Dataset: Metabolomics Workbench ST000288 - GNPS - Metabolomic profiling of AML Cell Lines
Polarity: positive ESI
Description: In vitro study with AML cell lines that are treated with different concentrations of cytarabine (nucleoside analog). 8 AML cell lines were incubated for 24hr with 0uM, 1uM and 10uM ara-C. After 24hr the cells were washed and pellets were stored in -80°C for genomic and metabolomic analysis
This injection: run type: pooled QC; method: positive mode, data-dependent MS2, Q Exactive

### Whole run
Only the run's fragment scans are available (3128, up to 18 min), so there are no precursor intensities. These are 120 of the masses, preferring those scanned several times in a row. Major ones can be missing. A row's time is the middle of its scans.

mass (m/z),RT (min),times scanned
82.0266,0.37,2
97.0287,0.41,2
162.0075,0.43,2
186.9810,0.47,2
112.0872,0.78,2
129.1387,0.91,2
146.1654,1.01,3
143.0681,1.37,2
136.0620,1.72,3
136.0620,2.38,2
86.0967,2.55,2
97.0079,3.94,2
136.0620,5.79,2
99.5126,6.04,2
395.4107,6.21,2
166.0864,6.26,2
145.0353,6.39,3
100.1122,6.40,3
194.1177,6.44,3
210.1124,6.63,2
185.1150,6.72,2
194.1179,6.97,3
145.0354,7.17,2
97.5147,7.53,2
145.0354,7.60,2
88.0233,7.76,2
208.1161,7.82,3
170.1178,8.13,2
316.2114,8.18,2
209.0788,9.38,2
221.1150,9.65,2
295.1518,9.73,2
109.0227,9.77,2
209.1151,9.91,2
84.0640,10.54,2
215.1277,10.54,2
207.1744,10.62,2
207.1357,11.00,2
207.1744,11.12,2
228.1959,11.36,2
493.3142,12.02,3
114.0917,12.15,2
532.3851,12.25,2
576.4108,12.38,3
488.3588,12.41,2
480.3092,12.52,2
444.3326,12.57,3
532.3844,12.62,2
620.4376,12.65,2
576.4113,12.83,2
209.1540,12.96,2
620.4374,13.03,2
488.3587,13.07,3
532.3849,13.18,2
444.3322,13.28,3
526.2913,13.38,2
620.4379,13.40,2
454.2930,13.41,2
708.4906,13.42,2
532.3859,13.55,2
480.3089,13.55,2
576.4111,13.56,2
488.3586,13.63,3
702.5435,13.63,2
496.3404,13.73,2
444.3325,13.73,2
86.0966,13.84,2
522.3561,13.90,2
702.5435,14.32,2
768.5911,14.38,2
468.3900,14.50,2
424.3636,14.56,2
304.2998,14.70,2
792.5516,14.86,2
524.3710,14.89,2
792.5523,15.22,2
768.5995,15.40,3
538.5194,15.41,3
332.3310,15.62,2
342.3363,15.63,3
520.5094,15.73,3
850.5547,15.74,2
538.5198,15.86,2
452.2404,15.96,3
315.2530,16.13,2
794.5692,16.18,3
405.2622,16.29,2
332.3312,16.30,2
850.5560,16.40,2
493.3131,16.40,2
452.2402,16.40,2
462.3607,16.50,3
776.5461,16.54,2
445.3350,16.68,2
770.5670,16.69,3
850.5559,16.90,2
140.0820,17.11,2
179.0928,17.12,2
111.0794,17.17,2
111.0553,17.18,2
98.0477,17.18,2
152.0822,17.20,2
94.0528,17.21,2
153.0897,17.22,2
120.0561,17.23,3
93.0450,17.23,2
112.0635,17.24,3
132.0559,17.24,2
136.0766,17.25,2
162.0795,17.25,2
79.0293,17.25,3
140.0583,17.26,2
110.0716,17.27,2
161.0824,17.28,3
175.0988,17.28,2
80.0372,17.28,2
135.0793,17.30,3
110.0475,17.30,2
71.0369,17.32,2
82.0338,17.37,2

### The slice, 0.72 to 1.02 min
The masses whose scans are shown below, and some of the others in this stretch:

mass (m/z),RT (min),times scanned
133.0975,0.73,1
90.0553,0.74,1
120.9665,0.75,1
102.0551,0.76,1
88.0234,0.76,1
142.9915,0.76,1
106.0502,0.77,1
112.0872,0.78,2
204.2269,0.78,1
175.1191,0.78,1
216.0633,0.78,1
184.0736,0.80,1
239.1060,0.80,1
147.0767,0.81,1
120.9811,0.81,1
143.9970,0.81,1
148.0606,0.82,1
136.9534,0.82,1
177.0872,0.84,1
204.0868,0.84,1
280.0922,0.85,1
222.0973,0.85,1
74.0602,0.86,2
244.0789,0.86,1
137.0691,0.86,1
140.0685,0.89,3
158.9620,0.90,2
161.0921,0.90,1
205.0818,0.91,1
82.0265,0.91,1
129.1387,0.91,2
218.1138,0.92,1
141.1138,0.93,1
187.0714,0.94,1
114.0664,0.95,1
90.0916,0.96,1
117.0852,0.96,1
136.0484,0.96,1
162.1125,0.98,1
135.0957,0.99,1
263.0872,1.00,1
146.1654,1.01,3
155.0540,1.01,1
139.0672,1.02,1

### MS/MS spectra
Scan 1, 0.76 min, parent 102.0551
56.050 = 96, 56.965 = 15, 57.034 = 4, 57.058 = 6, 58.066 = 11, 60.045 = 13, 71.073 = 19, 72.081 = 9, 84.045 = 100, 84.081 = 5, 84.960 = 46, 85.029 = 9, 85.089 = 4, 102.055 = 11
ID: Likely formula C4H7NO2 ([M+H]+, ion C4H8NO2+).
Peak formulas, by exact mass:
102.055: C4H8NO2+ precursor
85.029: C4H5O2+ (loss of NH3)
84.045: C4H6NO+ (loss of H2O)
60.045: C2H6NO+ (loss of C2H2O)
58.066: C3H8N+ (loss of CO2)
56.050: C3H6N+ (loss of CH2O2)

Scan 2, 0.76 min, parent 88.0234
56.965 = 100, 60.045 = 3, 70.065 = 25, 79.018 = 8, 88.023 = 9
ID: No confident match or formula.

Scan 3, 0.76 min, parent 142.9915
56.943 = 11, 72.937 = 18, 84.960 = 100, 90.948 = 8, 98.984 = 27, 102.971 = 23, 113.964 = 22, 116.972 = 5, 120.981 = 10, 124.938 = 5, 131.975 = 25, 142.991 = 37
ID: Reads as inorganic or metal-containing ion.

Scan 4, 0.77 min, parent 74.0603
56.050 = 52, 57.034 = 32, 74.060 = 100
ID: Likely formula C3H7NO ([M+H]+, ion C3H8NO+).
Peak formulas, by exact mass:
74.060: C3H8NO+ precursor
57.034: C3H5O+ (loss of NH3)
56.050: C3H6N+ (loss of H2O)
Chance of each structure for C3H7NO [M+H]+:
Aminoacetone, CC(=O)CN (39%)
Propanamide, CCC(N)=O (9%)
2-aminoprop-2-en-1-ol, C=C(N)CO (3%)
not listed (49%)

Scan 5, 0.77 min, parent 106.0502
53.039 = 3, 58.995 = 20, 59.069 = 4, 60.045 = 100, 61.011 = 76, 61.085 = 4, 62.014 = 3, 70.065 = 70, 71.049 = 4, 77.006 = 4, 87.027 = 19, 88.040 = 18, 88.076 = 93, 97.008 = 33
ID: Best ion formula, uncertain: C3H8NO3+. Possibly formed in the source. Much of the strong signal is not assigned to this ion.

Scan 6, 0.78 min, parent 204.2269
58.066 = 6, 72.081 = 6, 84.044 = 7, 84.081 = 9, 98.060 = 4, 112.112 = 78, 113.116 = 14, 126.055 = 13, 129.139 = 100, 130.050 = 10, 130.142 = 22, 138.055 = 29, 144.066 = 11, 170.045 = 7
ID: Ion formula C10H27N4+; adduct and structure open. What was isolated is the M+1 isotope of that ion.

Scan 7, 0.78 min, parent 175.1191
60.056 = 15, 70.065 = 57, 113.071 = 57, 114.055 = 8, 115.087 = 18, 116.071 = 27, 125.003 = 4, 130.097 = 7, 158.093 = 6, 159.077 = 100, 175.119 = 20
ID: [M+H]+ of C6H14N4O2, probably Arginine, NC(N)=NCCCC(N)C(=O)O. Class: Carboxylic acids and derivatives.
Peak formulas, by exact mass:
175.119: C6H15N4O2+ precursor
158.093: C6H12N3O2+ (loss of NH3)
130.097: C5H12N3O+ (loss of CH3NO)
116.071: C5H10NO2+ (loss of CH5N3)
115.087: C5H11N2O+ (loss of CH4N2O)
114.055: C5H8NO2+ (loss of CH7N3)
113.071: C5H9N2O+ (loss of CH6N2O)
70.065: C4H8N+
Chance of each structure for C6H14N4O2 [M+H]+:
Arginine, NC(N)=NCCCC(N)C(=O)O (88%)
not listed (12%)

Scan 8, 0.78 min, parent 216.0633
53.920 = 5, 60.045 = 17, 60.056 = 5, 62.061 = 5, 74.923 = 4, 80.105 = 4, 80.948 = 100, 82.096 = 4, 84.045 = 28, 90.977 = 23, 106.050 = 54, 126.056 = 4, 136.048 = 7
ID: Best ion formula, uncertain: C5H15NO6P+. The call may need more than this one scan. Much of the strong signal is not assigned to this ion.

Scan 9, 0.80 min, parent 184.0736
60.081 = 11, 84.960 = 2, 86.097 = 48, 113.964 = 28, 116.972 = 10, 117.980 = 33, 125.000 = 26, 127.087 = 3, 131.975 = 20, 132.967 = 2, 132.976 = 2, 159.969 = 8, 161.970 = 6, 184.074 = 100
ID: Neutral formula C5H14NO4P ([M+H]+); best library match Phosphocholine, SMILES C[N+](C)(C)CCOP(=O)([O-])O.
Peak formulas, by exact mass:
184.074: C5H15NO4P+ precursor
125.000: C2H6O4P+ (loss of C3H9N)
86.097: C5H12N+ (loss of H3PO4)
60.081: C3H10N+ protonated trimethylamine

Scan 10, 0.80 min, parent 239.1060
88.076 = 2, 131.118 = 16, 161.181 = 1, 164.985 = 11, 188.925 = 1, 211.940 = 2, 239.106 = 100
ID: [M+H]+ of C8H18N2O4S; best candidate, uncertain: 4-(2-Hydroxyethyl)-1-piperazineethanesulfonic acid, O=S(=O)(O)CCN1CCN(CCO)CC1. Class: Diazinanes.
Peak formulas, by exact mass:
239.106: C8H19N2O4S+ precursor
131.118: C6H15N2O+
88.076: C4H10NO+
Chance of each structure for C8H18N2O4S [M+H]+:
4-(2-Hydroxyethyl)-1-piperazineethanesulfonic acid, O=S(=O)(O)CCN1CCN(CCO)CC1 (62%)
not listed (38%)

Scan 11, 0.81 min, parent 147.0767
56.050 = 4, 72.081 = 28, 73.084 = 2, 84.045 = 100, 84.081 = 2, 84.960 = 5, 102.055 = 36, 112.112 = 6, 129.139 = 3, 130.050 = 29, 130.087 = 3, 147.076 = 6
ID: Level 3: C5H10N2O3 | [M+H]+ | Glutamine or isomer | C(CC(N)C(=O)O)C(=N)O. Class: Organic acids and derivatives > Carboxylic acids and derivatives.
Peak formulas, by exact mass:
147.076: C5H11N2O3+ precursor
130.050: C5H8NO3+ (loss of NH3)
102.055: C4H8NO2+ (loss of CH3NO)
84.045: C4H6NO+ (loss of CH5NO2)
56.050: C3H6N+ (loss of C2H5NO3)

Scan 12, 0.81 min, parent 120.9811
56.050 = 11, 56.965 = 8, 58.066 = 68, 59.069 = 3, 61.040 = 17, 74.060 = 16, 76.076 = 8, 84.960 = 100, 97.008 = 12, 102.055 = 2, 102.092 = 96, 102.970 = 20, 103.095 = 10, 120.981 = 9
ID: Mass differences fit H2O to 102.970, 2 H2O to 84.960.

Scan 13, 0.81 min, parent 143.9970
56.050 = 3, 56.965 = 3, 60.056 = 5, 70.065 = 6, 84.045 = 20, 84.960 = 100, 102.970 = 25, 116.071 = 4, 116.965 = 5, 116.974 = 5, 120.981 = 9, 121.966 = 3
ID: Probably not a sample metabolite as such: calcium adduct ion, CaC4H5N2Na+. This scan alone may not settle the call.

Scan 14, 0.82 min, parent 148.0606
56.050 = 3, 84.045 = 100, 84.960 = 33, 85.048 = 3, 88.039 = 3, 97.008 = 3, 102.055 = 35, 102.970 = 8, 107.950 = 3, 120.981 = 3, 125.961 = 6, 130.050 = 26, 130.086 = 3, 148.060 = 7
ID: Best structure, with high confidence: glutamic acid, NC(CCC(=O)O)C(=O)O (C5H9NO4, [M+H]+). Class: Carboxylic acids and derivatives.
Peak formulas, by exact mass:
148.060: C5H10NO4+ precursor
130.050: C5H8NO3+ (loss of H2O)
102.055: C4H8NO2+ (loss of CH2O2)
84.045: C4H6NO+ (loss of CH2O2 + H2O)
Chance of each structure for C5H9NO4 [M+H]+:
glutamic acid, NC(CCC(=O)O)C(=O)O (91%)
not listed (9%)

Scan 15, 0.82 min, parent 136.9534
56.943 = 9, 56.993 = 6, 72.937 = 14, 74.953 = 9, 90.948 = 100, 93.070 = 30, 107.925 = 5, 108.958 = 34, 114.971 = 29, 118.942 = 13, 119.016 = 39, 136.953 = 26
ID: Reads as inorganic or metal-containing ion.

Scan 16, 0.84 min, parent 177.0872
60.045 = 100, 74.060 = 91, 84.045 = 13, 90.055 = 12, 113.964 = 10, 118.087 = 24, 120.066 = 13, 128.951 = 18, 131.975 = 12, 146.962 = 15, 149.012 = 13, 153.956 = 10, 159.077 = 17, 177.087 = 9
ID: Tentatively H-ser-ala-oh, CC(NC(=O)C(N)CO)C(=O)O or a related isomer (C6H12N2O4, [M+H]+). Class: Carboxylic acids and derivatives.
Peak formulas, by exact mass:
177.087: C6H13N2O4+ precursor
159.077: C6H11N2O3+ (loss of H2O)
120.066: C4H10NO3+ (loss of C2H3NO)
118.087: C5H12NO2+ (loss of CHNO2)
90.055: C3H8NO2+ (loss of C3H5NO2)
84.045: C4H6NO+ (loss of C2H7NO3)
74.060: C3H8NO+
60.045: C2H6NO+

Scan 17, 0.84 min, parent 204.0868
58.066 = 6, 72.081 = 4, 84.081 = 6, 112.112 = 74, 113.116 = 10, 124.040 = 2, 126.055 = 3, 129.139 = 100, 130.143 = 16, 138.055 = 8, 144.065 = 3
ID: Best ion formula, uncertain: C8H14NO5+. Much of the strong signal is not assigned to this ion.

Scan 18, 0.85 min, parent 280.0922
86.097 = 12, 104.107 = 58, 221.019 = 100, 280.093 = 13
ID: Best structure, with high confidence: Glycero-3-phosphocholine, C[N+](C)(C)CCOP(=O)([O-])OCC(O)CO (C8H20NO6P, [M+Na]+). Class: Glycerophospholipids.
Peak formulas, by exact mass:
280.093: C8H20NNaO6P+ precursor
221.019: C5H11NaO6P+ (loss of C3H9N)
104.107: C5H14NO+ choline
86.097: C5H12N+
Chance of each structure for C8H20NO6P [M+Na]+:
Glycero-3-phosphocholine, C[N+](C)(C)CCOP(=O)([O-])OCC(O)CO (98%)
not listed (2%)

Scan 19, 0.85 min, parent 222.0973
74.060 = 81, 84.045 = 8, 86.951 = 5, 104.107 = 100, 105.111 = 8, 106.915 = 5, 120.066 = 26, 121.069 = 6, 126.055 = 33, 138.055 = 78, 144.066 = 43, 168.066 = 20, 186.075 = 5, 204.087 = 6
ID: Likely formula C8H15NO6 ([M+H]+, ion C8H16NO6+). Class: Organooxygen compounds.
Peak formulas, by exact mass:
204.087: C8H14NO5+ (loss of H2O)
168.066: C8H10NO3+ (loss of 3 H2O)
144.066: C6H10NO3+ (loss of C2H6O3)
138.055: C7H8NO2+
126.055: C6H8NO2+
120.066: C4H10NO3+
104.107: C5H14NO+
84.045: C4H6NO+
74.060: C3H8NO+
Chance of each structure for C8H15NO6 [M+H]+:
N-Acetyl-D-Mannosamine, CC(=O)NC(C=O)C(O)C(O)C(O)CO (19%)
N-acetylglucosamine, CC(=O)NC1C(O)OC(CO)C(O)C1O (11%)
CN(C=O)C1C(O)OC(CO)C(O)C1O (5%)
not listed (65%)

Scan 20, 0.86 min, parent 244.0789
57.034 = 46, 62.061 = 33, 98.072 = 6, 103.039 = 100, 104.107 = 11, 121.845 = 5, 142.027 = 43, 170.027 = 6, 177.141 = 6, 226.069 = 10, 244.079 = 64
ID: Elutes with scan 19, and the two masses fit one molecule, C8H15NO6, as [M+H]+ there and [M+Na]+ here. The ion is then C8H15NNaO6+.
Peak formulas, by exact mass:
244.079: C8H15NNaO6+ precursor
226.069: C8H13NNaO5+ (loss of H2O)
104.107: C5H14NO+
103.039: C4H7O3+
62.061: C2H8NO+
57.034: C3H5O+

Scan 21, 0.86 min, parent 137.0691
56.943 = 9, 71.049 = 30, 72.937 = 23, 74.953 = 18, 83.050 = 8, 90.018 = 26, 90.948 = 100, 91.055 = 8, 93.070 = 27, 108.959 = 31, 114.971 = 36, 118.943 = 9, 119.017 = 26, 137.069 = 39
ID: Unknown.

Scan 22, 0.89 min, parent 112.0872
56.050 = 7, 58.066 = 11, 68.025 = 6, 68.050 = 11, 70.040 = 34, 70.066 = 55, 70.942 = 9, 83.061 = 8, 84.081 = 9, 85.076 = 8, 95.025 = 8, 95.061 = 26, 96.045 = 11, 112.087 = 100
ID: Ion formula C5H10N3+; adduct and structure open. Possibly formed in the source.
Peak formulas, by exact mass:
112.087: C5H10N3+ precursor
95.061: C5H7N2+ (loss of NH3)
85.076: C4H9N2+ (loss of HCN)
83.061: C4H7N2+ (loss of CH3N)
70.066: C4H8N+ (loss of CH2N2)
68.050: C4H6N+ (loss of CH4N2)
58.066: C3H8N+ (loss of C2H2N2)
56.050: C3H6N+ (loss of C2H4N2)

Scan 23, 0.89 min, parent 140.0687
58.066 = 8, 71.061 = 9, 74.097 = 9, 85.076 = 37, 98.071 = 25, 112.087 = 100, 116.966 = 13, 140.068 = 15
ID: Reads as inorganic or metal-containing ion. This scan alone may not settle the call.

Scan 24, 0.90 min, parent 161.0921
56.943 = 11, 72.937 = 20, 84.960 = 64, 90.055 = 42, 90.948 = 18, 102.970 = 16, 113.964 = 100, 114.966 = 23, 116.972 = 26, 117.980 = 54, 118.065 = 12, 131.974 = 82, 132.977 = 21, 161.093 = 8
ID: Best ion formula, uncertain: C6H13N2O3+. This ion alone may not settle the call. Much of the strong signal is not assigned to this ion.

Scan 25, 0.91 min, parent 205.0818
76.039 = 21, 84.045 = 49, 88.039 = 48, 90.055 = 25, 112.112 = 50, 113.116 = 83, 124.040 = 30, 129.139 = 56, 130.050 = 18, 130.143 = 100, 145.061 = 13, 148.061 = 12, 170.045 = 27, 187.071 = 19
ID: Likely formula C7H12N2O5 ([M+H]+, ion C7H13N2O5+). Much of the strong signal is not assigned to this ion.

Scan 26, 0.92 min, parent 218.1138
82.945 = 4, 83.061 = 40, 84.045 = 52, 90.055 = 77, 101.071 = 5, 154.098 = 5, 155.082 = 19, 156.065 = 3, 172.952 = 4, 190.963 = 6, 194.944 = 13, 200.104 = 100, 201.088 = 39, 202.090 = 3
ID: Tentatively H-Gln-Ala-OH, CC(NC(=O)C(N)CCC(N)=O)C(=O)O or a related isomer (C8H15N3O4, [M+H]+). Class: Carboxylic acids and derivatives.
Peak formulas, by exact mass:
201.088: C8H13N2O4+ (loss of NH3)
200.104: C8H14N3O3+ (loss of H2O)
155.082: C7H11N2O2+ (loss of CH5NO2)
154.098: C7H12N3O+ (loss of CH2O2 + H2O)
101.071: C4H9N2O+
90.055: C3H8NO2+
84.045: C4H6NO+
83.061: C4H7N2+

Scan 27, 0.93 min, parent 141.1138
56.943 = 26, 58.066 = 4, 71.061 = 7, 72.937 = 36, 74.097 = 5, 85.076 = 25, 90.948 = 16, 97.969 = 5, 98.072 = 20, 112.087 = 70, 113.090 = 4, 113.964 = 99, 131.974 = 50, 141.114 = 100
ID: Ion formula C6H13N4+; adduct and structure open. Much of the strong signal is not assigned to this ion.

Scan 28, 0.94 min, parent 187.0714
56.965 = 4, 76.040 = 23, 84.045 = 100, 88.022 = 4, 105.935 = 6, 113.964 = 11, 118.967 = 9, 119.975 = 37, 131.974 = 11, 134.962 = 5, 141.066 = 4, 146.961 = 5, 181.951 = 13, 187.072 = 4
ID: Elutes with scan 25, and together they fit one molecule, C7H12N2O5, as [M+H]+ there and [M+H-H2O]+ here. That would make the ion C7H11N2O4+.
Peak formulas, by exact mass:
187.072: C7H11N2O4+ precursor
84.045: C4H6NO+
76.040: C2H6NO2+
Chance of each structure:
NC(CCC(=O)O)C(=O)NCC(=O)O as [M+H-H2O]+ (7%)
Pyroglutamylglycine, O=C(O)CNC(=O)C1CCC(O)=N1 as [M+H]+ (4%)
not listed (89%)

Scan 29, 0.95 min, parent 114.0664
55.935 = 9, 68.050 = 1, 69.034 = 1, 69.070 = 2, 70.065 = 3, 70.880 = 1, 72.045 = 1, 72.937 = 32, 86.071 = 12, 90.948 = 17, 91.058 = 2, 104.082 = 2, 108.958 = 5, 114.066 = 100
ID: Ion formula C4H8N3O+; adduct and structure open. This ion alone may not settle the call.

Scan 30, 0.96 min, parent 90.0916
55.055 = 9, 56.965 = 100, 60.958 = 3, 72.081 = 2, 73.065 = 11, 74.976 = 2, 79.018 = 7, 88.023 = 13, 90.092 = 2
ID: Best ion formula, uncertain: C4H12NO+. This ion alone may not settle the call. Much of the strong signal is not assigned to this ion.

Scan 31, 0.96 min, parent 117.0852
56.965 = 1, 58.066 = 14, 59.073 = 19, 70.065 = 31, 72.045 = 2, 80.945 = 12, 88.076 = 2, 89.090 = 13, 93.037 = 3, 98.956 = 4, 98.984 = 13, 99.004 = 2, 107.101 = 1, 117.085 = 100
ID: Mass differences fit CO to 89.090.

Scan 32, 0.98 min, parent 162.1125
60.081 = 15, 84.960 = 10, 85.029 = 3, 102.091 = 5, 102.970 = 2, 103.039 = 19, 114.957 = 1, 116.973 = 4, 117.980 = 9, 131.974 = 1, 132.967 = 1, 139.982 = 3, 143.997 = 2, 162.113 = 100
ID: Ion formula C7H16NO3+; adduct and structure open. Class: Organonitrogen compounds. This scan alone may not settle the call.
Peak formulas, by exact mass:
162.113: C7H16NO3+ precursor
103.039: C4H7O3+ (loss of C3H9N)
102.091: C5H12NO+ (loss of C2H4O2)
85.029: C4H5O2+
60.081: C3H10N+

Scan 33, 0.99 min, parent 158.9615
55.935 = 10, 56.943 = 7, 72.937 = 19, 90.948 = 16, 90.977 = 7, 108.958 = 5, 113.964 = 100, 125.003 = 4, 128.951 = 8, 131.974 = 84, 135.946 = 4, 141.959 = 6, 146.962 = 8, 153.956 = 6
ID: Reads as salt cluster ion.

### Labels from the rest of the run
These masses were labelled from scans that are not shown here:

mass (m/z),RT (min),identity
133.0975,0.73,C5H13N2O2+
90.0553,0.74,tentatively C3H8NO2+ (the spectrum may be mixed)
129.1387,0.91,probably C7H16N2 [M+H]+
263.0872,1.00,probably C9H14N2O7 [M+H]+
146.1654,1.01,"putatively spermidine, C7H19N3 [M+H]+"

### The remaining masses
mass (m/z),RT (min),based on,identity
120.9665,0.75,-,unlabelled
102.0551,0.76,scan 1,probably C4H7NO2 [M+H]+
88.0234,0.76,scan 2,unlabelled
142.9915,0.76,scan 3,probably an inorganic or metal-containing ion
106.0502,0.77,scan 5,tentatively C3H8NO3+ (the spectrum may be mixed)
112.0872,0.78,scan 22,C5H10N3+
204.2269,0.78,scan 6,perhaps an isotope peak of C10H27N4+
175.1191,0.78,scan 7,"likely Arginine, C6H14N4O2 [M+H]+"
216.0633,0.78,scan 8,tentatively C5H15NO6P+ (the spectrum may be mixed)
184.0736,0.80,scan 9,"putatively Phosphocholine, C5H14NO4P [M+H]+"
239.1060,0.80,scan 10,"tentatively 4-(2-Hydroxyethyl)-1-piperazineethanesulfonic acid, C8H18N2O4S [M+H]+, usually a lab contaminant"
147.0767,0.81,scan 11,"tentatively Glutamine or an isomer, C5H10N2O3 [M+H]+"
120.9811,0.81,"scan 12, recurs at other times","unlabelled (perhaps background, or a peak's tail)"
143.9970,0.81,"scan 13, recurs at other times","probably a calcium adduct ion (perhaps background, or a peak's tail)"
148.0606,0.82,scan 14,"glutamic acid, C5H9NO4 [M+H]+"
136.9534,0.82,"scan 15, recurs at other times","probably an inorganic or metal-containing ion (perhaps background, or a peak's tail)"
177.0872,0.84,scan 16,"tentatively H-ser-ala-oh or an isomer, C6H12N2O4 [M+H]+"
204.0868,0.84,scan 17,tentatively C8H14NO5+ (the spectrum may be mixed)
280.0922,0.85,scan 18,"Glycero-3-phosphocholine, C8H20NO6P [M+Na]+"
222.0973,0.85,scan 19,probably C8H15NO6 [M+H]+
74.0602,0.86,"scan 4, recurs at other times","probably C3H7NO [M+H]+ (perhaps background, or a peak's tail)"
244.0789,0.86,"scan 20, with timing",probably [M+Na]+ of the molecule that gives 222.0973 (C8H15NO6)
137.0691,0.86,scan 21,unlabelled
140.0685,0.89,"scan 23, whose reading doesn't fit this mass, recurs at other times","unlabelled (perhaps background, or a peak's tail)"
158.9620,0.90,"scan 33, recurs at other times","probably a salt cluster ion (perhaps background, or a peak's tail)"
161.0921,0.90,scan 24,tentatively C6H13N2O3+ (the spectrum may be mixed)
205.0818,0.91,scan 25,probably C7H12N2O5 [M+H]+ (the spectrum may be mixed)
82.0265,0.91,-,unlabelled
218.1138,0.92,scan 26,"tentatively H-Gln-Ala-OH or an isomer, C8H15N3O4 [M+H]+"
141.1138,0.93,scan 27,probably C6H13N4+ (the spectrum may be mixed)
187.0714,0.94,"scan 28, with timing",probably [M+H-H2O]+ of the molecule that gives 205.0818 (C7H12N2O5)
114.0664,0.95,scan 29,probably C4H8N3O+
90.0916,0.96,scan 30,tentatively C4H12NO+ (the spectrum may be mixed)
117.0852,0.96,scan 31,unlabelled
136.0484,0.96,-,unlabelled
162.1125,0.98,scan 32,probably C7H16NO3+
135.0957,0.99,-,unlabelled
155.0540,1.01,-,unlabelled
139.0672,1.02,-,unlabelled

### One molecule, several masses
- At 0.85 min, 2 masses probably come from one molecule, C8H15NO6: 222.0973 [M+H]+ and 244.0789 [M+Na]+.
- At 0.91 min, 2 masses probably come from one molecule, C7H12N2O5: 205.0818 [M+H]+ and 187.0714 [M+H-H2O]+.